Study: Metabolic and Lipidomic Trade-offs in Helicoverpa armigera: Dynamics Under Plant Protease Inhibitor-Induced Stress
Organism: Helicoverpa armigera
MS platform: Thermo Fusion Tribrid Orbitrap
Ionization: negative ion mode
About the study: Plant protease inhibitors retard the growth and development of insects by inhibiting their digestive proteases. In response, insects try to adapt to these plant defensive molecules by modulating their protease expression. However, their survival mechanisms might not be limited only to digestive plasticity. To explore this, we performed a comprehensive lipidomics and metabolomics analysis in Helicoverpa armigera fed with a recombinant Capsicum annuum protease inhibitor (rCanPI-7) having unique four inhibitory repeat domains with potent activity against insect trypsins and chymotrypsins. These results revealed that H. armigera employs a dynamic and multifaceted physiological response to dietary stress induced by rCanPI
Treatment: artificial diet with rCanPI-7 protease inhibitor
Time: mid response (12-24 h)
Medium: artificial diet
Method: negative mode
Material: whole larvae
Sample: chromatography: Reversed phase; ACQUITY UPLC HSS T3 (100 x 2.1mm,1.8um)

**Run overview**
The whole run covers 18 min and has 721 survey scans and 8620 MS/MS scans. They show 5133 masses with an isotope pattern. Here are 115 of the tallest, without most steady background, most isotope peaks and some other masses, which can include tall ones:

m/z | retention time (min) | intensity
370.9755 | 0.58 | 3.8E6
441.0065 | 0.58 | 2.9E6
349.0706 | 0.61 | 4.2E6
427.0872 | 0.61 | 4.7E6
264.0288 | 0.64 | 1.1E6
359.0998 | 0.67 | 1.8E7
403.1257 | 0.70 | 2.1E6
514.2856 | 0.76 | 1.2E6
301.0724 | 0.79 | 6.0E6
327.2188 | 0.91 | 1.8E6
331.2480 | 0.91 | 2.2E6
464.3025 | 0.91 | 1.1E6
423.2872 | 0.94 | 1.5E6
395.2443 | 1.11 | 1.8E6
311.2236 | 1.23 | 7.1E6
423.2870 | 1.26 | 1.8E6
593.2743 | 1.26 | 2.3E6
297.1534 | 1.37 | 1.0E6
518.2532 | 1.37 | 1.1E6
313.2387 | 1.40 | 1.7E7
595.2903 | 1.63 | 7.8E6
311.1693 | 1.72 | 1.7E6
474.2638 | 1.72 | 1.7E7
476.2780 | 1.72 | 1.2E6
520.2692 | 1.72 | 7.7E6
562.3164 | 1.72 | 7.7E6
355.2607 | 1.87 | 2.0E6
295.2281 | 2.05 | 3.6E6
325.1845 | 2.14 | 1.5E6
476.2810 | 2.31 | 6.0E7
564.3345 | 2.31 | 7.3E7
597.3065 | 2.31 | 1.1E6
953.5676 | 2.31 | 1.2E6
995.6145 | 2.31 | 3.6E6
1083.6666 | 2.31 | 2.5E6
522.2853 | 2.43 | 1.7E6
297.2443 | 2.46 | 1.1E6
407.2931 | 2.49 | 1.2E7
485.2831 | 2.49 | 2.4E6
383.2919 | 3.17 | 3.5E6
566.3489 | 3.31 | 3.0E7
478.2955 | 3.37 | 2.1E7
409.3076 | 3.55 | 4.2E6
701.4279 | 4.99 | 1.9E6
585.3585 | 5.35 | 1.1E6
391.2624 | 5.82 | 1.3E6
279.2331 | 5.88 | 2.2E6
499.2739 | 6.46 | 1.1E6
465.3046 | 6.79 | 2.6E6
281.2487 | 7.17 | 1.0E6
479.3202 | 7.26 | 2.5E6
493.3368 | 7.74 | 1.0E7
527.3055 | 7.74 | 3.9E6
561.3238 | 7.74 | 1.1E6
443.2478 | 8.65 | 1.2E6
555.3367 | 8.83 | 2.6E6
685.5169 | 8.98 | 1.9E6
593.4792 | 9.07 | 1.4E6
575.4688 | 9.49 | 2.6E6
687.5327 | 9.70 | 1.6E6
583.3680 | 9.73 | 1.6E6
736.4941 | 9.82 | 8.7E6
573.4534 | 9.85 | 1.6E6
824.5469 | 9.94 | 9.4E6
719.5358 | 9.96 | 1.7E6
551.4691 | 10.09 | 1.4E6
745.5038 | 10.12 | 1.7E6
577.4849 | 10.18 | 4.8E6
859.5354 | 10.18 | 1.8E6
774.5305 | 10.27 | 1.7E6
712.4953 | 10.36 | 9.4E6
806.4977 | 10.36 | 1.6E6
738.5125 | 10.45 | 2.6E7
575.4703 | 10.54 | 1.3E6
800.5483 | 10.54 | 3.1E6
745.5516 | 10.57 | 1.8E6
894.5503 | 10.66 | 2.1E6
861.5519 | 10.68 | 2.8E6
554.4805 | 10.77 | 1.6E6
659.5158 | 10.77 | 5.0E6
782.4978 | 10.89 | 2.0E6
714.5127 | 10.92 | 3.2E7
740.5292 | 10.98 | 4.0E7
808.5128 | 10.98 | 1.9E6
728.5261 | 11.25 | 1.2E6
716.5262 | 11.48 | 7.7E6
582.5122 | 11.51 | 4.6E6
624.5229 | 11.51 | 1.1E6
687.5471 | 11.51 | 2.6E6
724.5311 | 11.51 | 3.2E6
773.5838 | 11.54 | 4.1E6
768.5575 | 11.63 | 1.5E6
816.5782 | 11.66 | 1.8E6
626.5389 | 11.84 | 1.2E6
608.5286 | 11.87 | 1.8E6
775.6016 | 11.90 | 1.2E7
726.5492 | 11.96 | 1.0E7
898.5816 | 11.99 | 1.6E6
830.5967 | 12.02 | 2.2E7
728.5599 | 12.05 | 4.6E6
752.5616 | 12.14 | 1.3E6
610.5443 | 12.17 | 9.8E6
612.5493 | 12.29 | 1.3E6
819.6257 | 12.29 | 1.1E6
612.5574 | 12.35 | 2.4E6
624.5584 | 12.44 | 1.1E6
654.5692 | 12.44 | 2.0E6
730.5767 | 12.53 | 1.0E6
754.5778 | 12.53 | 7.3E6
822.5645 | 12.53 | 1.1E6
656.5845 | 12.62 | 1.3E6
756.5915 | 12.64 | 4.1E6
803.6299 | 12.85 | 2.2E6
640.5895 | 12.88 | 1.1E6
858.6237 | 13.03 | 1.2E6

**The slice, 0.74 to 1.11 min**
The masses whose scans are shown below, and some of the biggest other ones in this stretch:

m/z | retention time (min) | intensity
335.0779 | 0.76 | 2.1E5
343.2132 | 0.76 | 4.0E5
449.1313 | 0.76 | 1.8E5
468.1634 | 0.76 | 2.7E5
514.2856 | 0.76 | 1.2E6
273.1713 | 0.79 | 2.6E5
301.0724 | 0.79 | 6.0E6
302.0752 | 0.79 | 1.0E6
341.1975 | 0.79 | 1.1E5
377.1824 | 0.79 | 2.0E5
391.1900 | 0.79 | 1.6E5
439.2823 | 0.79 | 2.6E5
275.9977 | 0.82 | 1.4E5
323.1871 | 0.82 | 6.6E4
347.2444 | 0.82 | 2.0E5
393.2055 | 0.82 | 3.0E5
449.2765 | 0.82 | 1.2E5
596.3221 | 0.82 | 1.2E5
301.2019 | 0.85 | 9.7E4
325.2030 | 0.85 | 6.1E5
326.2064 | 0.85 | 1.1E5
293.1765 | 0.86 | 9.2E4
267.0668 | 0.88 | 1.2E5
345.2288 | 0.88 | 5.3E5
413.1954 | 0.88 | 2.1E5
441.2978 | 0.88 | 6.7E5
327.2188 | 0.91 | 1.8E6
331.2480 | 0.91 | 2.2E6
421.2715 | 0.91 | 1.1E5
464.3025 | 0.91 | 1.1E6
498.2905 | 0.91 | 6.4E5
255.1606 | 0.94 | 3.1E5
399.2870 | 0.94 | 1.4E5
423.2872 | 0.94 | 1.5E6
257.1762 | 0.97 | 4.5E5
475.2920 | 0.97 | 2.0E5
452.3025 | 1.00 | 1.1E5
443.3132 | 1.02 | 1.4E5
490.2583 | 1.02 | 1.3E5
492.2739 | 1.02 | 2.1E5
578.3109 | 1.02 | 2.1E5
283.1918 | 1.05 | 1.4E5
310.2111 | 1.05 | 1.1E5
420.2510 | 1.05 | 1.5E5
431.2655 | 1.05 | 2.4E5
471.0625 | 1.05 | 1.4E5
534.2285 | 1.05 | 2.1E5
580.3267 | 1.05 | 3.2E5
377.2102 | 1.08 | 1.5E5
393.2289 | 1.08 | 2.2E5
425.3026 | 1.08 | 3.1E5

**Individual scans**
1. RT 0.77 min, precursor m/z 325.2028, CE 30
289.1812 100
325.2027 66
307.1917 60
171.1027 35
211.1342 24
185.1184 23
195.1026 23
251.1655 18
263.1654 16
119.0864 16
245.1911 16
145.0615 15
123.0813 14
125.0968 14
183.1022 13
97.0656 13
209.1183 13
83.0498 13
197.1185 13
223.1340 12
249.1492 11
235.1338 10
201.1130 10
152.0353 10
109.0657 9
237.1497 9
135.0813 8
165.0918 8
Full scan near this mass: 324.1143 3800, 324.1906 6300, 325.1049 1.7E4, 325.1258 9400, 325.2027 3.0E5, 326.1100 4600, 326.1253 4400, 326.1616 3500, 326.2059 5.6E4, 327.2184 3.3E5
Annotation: Ion formula C18H29O5-; adduct and structure open.
Peak assignments: 325.2027 precursor; 307.1917 C18H27O4- (H2O lost); 289.1812 C18H25O3- (2 H2O lost); 263.1654 C16H23O3- (C2H6O2 lost); 251.1655 C15H23O3- (C3H6O2 lost); 249.1492 C15H21O3- (C3H8O2 lost); 245.1911 C17H25O- (CH4O4 lost); 237.1497 C14H21O3- (C4H8O2 lost); 235.1338 C14H19O3- (C4H10O2 lost); 223.1340 C13H19O3-; 211.1342 C12H19O3-; 209.1183 C12H17O3-; 201.1130 C10H17O4-; 197.1185 C11H17O3-; 195.1026 C11H15O3-; 185.1184 C10H17O3-; 183.1022 C10H15O3-; 171.1027 C9H15O3-; 165.0918 C10H13O2-; 135.0813 C9H11O-; 125.0968 C8H13O-; 123.0813 C8H11O-; 119.0864 C9H11-; 109.0657 C7H9O-; 97.0656 C6H9O-; 83.0498 C5H7O-

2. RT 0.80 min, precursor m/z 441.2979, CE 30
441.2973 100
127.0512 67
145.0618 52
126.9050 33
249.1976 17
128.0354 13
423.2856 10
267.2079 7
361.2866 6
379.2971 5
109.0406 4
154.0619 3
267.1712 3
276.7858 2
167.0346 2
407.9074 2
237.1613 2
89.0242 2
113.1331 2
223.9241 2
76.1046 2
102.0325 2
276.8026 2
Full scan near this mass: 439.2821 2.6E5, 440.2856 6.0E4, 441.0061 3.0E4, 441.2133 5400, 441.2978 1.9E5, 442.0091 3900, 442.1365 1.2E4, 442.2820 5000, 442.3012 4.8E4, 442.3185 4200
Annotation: Likely formula C23H42N2O6 ([M-H]-, ion C23H41N2O6-). Class: Carboxylic acids and derivatives.
Peak assignments: 441.2973 precursor; 423.2856 C23H39N2O5- (H2O lost); 379.2971 C22H39N2O3- (CH2O3 lost); 361.2866 C22H37N2O2- (CH4O4 lost); 267.2079 C15H27N2O2-; 249.1976 C15H25N2O-; 145.0618 C5H9N2O3-; 128.0354 C5H6NO3-; 127.0512 C5H7N2O2-; 109.0406 C5H5N2O-

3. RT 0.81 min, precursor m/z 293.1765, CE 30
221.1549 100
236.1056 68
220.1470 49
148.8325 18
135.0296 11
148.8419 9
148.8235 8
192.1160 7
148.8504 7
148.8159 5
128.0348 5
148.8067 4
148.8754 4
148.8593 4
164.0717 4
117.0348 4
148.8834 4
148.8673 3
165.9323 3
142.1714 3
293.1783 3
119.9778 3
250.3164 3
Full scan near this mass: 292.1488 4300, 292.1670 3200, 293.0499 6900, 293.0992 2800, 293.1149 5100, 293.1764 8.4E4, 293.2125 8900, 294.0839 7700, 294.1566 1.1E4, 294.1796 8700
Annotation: Ion formula C17H25O4-; adduct and structure open. This ion alone may not settle the call.
Peak assignments: 293.1783 precursor; 236.1056 C13H16O4-•; 221.1549 C14H21O2- (C3H4O2 lost); 220.1470 C14H20O2-•

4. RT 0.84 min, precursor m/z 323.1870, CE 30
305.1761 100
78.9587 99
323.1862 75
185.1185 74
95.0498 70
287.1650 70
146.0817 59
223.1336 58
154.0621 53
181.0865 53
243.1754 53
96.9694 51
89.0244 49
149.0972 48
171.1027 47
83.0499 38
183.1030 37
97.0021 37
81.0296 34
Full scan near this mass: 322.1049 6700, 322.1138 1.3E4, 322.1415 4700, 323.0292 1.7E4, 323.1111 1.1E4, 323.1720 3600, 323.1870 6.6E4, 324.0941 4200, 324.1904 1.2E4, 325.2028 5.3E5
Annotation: Tentative composition C18H27O5-.
Peak assignments: 323.1862 precursor; 305.1761 C18H25O4- (H2O lost); 287.1650 C18H23O3- (2 H2O lost); 243.1754 C17H23O- (CH4O4 lost); 223.1336 C13H19O3-; 185.1185 C10H17O3-; 183.1030 C10H15O3-; 181.0865 C10H13O3-; 171.1027 C9H15O3-; 149.0972 C10H13O-; 95.0498 C6H7O-; 89.0244 C3H5O3-; 83.0499 C5H7O-

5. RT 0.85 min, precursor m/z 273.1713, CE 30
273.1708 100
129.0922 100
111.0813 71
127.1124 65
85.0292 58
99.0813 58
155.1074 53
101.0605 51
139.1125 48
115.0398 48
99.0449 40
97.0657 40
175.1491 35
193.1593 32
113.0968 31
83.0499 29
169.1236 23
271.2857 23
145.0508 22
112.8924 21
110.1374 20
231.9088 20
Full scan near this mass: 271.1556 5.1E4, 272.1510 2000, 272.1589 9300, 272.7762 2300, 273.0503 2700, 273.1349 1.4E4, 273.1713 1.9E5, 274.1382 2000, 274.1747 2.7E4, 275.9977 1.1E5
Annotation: Likely formula C14H26O5 ([M-H]-, ion C14H25O5-).
Peak assignments: 273.1708 precursor; 193.1593 C13H21O- (CH4O4 lost); 175.1491 C13H19-; 169.1236 C10H17O2-; 155.1074 C9H15O2-; 145.0508 C6H9O4-; 139.1125 C9H15O-; 129.0922 C7H13O2-; 127.1124 C8H15O-; 115.0398 C5H7O3-; 113.0968 C7H13O-; 111.0813 C7H11O-; 101.0605 C5H9O2-; 99.0813 C6H11O-; 99.0449 C5H7O2-; 97.0657 C6H9O-; 85.0292 C4H5O2-; 83.0499 C5H7O-
Ranked candidates for C14H26O5 [M-H]-: CCCCCC(O)C1CC(O)C(CCCC(=O)O)O1 21%; CCCCCC1OC1CC(O)C(O)CCCC(=O)O (in silico) 3%; not listed 76%

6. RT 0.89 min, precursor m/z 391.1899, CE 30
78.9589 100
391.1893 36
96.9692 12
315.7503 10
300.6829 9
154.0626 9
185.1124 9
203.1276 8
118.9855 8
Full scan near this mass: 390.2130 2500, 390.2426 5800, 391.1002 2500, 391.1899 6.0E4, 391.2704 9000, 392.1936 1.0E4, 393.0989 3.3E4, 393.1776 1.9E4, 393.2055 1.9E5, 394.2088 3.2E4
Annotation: Tentative composition C18H32O7P-. A better scan would help confirm this.
Peak assignments: 391.1893 precursor; 96.9692 H2O4P-; 78.9589 O3P-

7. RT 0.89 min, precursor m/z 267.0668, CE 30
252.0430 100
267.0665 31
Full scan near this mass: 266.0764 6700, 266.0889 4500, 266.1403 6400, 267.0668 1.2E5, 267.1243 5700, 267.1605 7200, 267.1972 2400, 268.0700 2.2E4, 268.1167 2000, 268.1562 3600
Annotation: Tentatively Formononetin, COc1ccc(-c2coc3cc(O)ccc3c2=O)cc1 (C16H12O4, [M-H]-).
Peak assignments: 267.0665 precursor; 252.0430 C15H8O4-•
Ranked candidates for C16H12O4 [M-H]-: Formononetin, COc1ccc(-c2coc3cc(O)ccc3c2=O)cc1 61%; isoformononetin, COc1ccc2c(=O)c(-c3ccc(O)cc3)coc2c1 8%; not listed 31%

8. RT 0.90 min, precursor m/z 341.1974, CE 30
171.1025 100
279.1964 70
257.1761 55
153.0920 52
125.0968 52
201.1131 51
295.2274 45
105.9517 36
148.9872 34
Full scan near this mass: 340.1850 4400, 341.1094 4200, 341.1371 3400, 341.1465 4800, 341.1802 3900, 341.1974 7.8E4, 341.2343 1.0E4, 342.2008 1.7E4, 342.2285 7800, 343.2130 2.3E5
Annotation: Tentative composition C18H29O6-.
Peak assignments: 279.1964 C17H27O3- (CH2O3 lost); 257.1761 C14H25O4- (C4H4O2 lost); 201.1131 C10H17O4-; 171.1025 C9H15O3-; 153.0920 C9H13O2-; 125.0968 C8H13O-
Ranked candidates for C18H30O6 [M-H]-: CCCCCCCC1(C(=O)O)OC(=O)CCCCCCCC(=O)O1 20%; CC(C)CCCCC1(C(=O)O)OC(=O)CCCCCCCC(=O)O1 6%; not listed 74%

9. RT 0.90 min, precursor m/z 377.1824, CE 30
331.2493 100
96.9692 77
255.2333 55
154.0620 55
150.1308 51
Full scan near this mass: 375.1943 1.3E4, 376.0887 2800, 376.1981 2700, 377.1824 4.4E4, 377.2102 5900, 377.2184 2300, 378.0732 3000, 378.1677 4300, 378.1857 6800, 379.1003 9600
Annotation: Ion formula C17H29O9-; adduct and structure open. A better scan would help confirm this. Much of the strong signal is not assigned to this ion.

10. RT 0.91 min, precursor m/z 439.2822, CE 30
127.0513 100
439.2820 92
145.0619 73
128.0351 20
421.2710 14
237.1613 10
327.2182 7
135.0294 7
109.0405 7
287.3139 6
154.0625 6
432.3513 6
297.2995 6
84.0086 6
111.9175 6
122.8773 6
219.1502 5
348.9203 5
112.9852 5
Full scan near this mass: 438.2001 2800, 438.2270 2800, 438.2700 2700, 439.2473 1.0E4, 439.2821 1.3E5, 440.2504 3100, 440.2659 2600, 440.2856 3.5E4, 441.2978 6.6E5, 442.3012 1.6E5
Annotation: Likely formula C23H40N2O6 ([M-H]-, ion C23H39N2O6-).
Peak assignments: 439.2820 precursor; 421.2710 C23H37N2O5- (H2O lost); 327.2182 C18H31O5-; 237.1613 C13H21N2O2-; 219.1502 C13H19N2O-; 145.0619 C5H9N2O3-; 135.0294 C4H7O5-; 128.0351 C5H6NO3-; 127.0513 C5H7N2O2-; 109.0405 C5H5N2O-; 84.0086 C3H2NO2-

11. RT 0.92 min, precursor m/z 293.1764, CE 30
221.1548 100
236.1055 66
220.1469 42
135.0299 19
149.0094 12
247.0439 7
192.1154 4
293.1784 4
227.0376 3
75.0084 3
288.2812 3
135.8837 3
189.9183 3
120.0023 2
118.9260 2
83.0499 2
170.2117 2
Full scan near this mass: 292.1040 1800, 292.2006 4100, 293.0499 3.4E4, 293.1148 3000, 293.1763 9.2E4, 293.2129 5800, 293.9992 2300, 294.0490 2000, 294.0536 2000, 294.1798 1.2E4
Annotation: Formula candidates: C17H25O4-, score 0.89. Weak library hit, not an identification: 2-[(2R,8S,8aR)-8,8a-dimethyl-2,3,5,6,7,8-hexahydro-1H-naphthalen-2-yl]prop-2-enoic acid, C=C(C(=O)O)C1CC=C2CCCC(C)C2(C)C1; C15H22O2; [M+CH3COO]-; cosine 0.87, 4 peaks.

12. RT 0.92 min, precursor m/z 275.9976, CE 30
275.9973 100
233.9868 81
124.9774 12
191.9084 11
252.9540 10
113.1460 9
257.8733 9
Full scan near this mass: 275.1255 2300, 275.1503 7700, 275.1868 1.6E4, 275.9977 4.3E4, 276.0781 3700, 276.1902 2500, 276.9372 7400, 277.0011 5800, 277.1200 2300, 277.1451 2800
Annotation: Likely formula C12H7NO5S ([M-H]-, ion C12H6NO5S-). A better scan would help confirm this.

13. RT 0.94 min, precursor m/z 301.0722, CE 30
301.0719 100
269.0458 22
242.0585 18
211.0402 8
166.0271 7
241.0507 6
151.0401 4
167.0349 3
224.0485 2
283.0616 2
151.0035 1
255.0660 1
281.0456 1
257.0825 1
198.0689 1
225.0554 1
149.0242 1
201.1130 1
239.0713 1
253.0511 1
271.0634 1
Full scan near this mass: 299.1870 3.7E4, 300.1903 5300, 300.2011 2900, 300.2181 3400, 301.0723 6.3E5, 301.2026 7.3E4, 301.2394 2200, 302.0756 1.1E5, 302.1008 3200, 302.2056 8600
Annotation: Ion formula C16H13O6-; adduct and structure open.
Peak assignments: 301.0719 precursor; 283.0616 C16H11O5- (H2O lost); 269.0458 C15H9O5- (CH4O lost); 257.0825 C15H13O4- (CO2 lost); 255.0660 C15H11O4- (CH2O2 lost); 242.0585 C14H10O4-•; 241.0507 C14H9O4- (C2H4O2 lost); 225.0554 C14H9O3- (C2H4O3 lost); 224.0485 C14H8O3-•; 211.0402 C13H7O3- (C3H6O3 lost); 167.0349 C8H7O4-; 166.0271 C8H6O4-•; 151.0401 C8H7O3-

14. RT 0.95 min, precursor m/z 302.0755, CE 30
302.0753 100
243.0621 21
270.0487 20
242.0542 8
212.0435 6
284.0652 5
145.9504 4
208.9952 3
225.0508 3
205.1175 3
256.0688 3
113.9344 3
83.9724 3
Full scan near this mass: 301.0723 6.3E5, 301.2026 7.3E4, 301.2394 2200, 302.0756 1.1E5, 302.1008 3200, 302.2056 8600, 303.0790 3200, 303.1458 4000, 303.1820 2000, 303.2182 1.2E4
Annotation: Tentative composition C16H13O6-. What was isolated is the M+1 isotope of that ion.

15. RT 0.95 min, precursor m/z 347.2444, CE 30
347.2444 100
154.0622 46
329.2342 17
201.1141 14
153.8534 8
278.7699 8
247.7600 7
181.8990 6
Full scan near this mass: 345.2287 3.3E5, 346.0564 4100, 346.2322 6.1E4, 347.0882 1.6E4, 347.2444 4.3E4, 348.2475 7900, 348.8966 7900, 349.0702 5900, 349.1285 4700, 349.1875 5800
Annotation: Likely formula C18H36O6 ([M-H]-, ion C18H35O6-).

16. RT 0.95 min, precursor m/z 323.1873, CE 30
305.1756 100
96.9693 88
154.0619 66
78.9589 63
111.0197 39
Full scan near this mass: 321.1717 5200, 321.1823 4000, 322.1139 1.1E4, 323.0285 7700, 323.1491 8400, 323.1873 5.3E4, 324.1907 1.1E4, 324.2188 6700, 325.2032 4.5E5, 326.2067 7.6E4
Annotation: Tentative composition C18H27O5-. A better scan would help confirm this. Much of the strong signal is not assigned to this ion.

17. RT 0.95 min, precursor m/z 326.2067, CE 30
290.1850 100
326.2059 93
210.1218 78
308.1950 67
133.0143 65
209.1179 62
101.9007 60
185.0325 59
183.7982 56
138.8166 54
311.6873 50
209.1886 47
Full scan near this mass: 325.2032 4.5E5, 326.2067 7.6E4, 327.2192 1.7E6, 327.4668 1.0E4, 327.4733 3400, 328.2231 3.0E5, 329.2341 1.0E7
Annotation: Tentative composition C18H29O5-. What was isolated is the M+1 isotope of that ion.

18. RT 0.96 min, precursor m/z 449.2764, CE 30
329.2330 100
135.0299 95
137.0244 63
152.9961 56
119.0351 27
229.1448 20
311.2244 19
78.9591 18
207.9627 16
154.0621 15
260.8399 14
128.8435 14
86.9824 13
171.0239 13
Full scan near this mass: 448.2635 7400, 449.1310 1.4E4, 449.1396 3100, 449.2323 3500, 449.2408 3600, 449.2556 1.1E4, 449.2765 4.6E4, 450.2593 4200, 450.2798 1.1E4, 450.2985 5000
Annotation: Tentative composition C22H41O9-. This ion alone may not settle the call.
Peak assignments: 329.2330 C18H33O5-; 311.2244 C18H31O4-; 229.1448 C12H21O4-; 137.0244 C7H5O3-; 135.0299 C4H7O5-; 119.0351 C4H7O4-

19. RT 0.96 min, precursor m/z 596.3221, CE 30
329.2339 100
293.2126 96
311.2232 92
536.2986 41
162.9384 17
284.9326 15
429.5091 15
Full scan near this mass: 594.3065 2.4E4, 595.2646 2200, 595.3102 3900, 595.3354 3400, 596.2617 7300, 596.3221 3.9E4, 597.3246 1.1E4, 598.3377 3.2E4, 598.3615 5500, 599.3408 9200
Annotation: Tentatively the lipid LPC 18:2;O2 (C26H50NO9P, [M+HCOO]-).
Peak assignments: 536.2986 C25H47NO9P- (C2H4O2 lost); 329.2339 C18H33O5-; 311.2232 C18H31O4-; 293.2126 C18H29O3-

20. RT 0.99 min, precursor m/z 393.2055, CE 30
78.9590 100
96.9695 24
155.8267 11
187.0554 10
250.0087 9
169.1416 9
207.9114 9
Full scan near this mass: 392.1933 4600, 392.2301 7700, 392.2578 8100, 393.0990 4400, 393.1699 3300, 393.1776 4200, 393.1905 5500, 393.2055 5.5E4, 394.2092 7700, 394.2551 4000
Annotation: Tentative composition C18H34O7P-.
Peak assignments: 96.9695 H2O4P-; 78.9590 O3P-

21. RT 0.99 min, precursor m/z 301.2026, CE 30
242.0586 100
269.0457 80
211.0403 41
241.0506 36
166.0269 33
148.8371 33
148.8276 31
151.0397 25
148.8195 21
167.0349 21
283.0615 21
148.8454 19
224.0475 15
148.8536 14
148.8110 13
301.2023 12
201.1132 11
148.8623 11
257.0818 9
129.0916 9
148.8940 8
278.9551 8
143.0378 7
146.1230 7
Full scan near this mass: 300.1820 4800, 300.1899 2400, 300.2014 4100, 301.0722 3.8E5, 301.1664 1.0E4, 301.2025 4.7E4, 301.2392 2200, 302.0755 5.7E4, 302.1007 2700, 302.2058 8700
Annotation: Tentative composition C16H29O5-. A better scan would help confirm this. The spectrum may be mixed.

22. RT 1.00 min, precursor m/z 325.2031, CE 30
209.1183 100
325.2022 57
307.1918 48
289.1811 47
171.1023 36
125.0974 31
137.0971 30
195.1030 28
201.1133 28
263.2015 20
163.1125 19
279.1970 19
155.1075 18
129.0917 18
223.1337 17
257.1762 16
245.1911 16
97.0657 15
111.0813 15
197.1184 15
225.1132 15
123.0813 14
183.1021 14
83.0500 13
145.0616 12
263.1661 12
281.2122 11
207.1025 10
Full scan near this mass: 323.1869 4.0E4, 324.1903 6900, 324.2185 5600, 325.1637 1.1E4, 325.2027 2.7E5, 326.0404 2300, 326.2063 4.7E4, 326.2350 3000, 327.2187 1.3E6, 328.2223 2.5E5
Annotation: Ion formula C18H29O5-; adduct and structure open.
Peak assignments: 325.2022 precursor; 307.1918 C18H27O4- (H2O lost); 289.1811 C18H25O3- (2 H2O lost); 281.2122 C17H29O3- (CO2 lost); 279.1970 C17H27O3- (CH2O2 lost); 263.2015 C17H27O2- (CH2O3 lost); 263.1661 C16H23O3- (C2H6O2 lost); 257.1762 C14H25O4- (C4H4O lost); 245.1911 C17H25O- (CH4O4 lost); 225.1132 C12H17O4-; 223.1337 C13H19O3-; 209.1183 C12H17O3-; 207.1025 C12H15O3-; 201.1133 C10H17O4-; 197.1184 C11H17O3-; 195.1030 C11H15O3-; 183.1021 C10H15O3-; 171.1023 C9H15O3-; 163.1125 C11H15O-; 155.1075 C9H15O2-; 137.0971 C9H13O-; 129.0917 C7H13O2-; 125.0974 C8H13O-; 123.0813 C8H11O-; 111.0813 C7H11O-; 97.0657 C6H9O-; 83.0500 C5H7O-

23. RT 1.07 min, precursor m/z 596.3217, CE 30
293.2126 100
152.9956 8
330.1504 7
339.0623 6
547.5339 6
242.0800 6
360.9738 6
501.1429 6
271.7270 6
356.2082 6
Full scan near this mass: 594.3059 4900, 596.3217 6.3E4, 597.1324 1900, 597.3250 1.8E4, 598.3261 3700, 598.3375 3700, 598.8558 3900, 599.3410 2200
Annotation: Tentative composition C27H51NO11P-. Class: Glycerophospholipids.
Peak assignments: 356.2082 C18H30NO6-; 293.2126 C18H29O3-; 242.0800 C7H17NO6P-; 152.9956 C3H6O5P-

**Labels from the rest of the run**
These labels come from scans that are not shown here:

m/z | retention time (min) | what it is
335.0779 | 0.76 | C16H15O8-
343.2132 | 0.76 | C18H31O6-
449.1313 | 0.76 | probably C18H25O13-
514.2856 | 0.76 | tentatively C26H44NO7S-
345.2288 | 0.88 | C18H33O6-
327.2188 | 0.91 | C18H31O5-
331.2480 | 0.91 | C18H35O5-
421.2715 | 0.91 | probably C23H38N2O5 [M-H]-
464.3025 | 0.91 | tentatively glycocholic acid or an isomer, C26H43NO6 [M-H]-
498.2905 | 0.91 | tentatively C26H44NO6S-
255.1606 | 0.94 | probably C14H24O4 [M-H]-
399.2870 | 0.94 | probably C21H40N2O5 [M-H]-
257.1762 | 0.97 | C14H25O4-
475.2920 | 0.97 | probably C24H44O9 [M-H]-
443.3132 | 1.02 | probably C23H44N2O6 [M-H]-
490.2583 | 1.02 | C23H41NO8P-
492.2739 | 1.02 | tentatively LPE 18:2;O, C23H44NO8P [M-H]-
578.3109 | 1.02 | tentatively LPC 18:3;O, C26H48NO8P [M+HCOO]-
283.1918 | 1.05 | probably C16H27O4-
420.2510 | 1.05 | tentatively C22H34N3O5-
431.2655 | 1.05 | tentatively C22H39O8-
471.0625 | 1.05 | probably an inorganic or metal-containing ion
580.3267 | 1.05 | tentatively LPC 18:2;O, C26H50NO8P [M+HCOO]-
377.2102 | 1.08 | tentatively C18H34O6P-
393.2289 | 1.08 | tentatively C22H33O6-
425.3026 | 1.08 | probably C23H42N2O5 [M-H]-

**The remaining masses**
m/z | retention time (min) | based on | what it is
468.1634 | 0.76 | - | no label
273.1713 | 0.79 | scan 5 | probably C14H26O5 [M-H]-
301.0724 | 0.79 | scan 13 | C16H13O6-
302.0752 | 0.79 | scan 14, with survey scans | probably an isotope peak of 301.0724
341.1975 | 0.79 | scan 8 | tentatively C18H29O6-
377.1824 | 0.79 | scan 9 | probably C17H29O9- (the spectrum may be mixed)
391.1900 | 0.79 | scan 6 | tentatively C18H32O7P-
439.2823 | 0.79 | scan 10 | probably C23H40N2O6 [M-H]-
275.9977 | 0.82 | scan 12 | probably C12H7NO5S [M-H]-
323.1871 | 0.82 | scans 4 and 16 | tentatively C18H27O5-
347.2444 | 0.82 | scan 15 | probably C18H36O6 [M-H]-
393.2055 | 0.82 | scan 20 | tentatively C18H34O7P-
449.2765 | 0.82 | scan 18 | tentatively C22H41O9-
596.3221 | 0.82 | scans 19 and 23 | tentatively LPC 18:2;O2, C26H50NO9P [M+HCOO]-
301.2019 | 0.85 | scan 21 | tentatively C16H29O5- (the spectrum may be mixed)
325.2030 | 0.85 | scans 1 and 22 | C18H29O5-
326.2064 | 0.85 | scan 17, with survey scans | probably an isotope peak of 325.2030
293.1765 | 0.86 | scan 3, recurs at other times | probably C17H25O4- (perhaps background, or a peak's tail)
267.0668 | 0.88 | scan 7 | tentatively Formononetin, C16H12O4 [M-H]-
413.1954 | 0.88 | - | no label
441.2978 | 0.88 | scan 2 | probably C23H42N2O6 [M-H]-
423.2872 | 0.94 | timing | probably [M-H-H2O]- of the molecule that gives 441.2978 (C23H42N2O6)
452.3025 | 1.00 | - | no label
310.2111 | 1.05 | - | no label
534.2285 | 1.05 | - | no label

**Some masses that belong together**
- At 0.88 min, 2 masses probably come from one molecule, C23H42N2O6: 441.2978 [M-H]- and 423.2872 [M-H-H2O]-.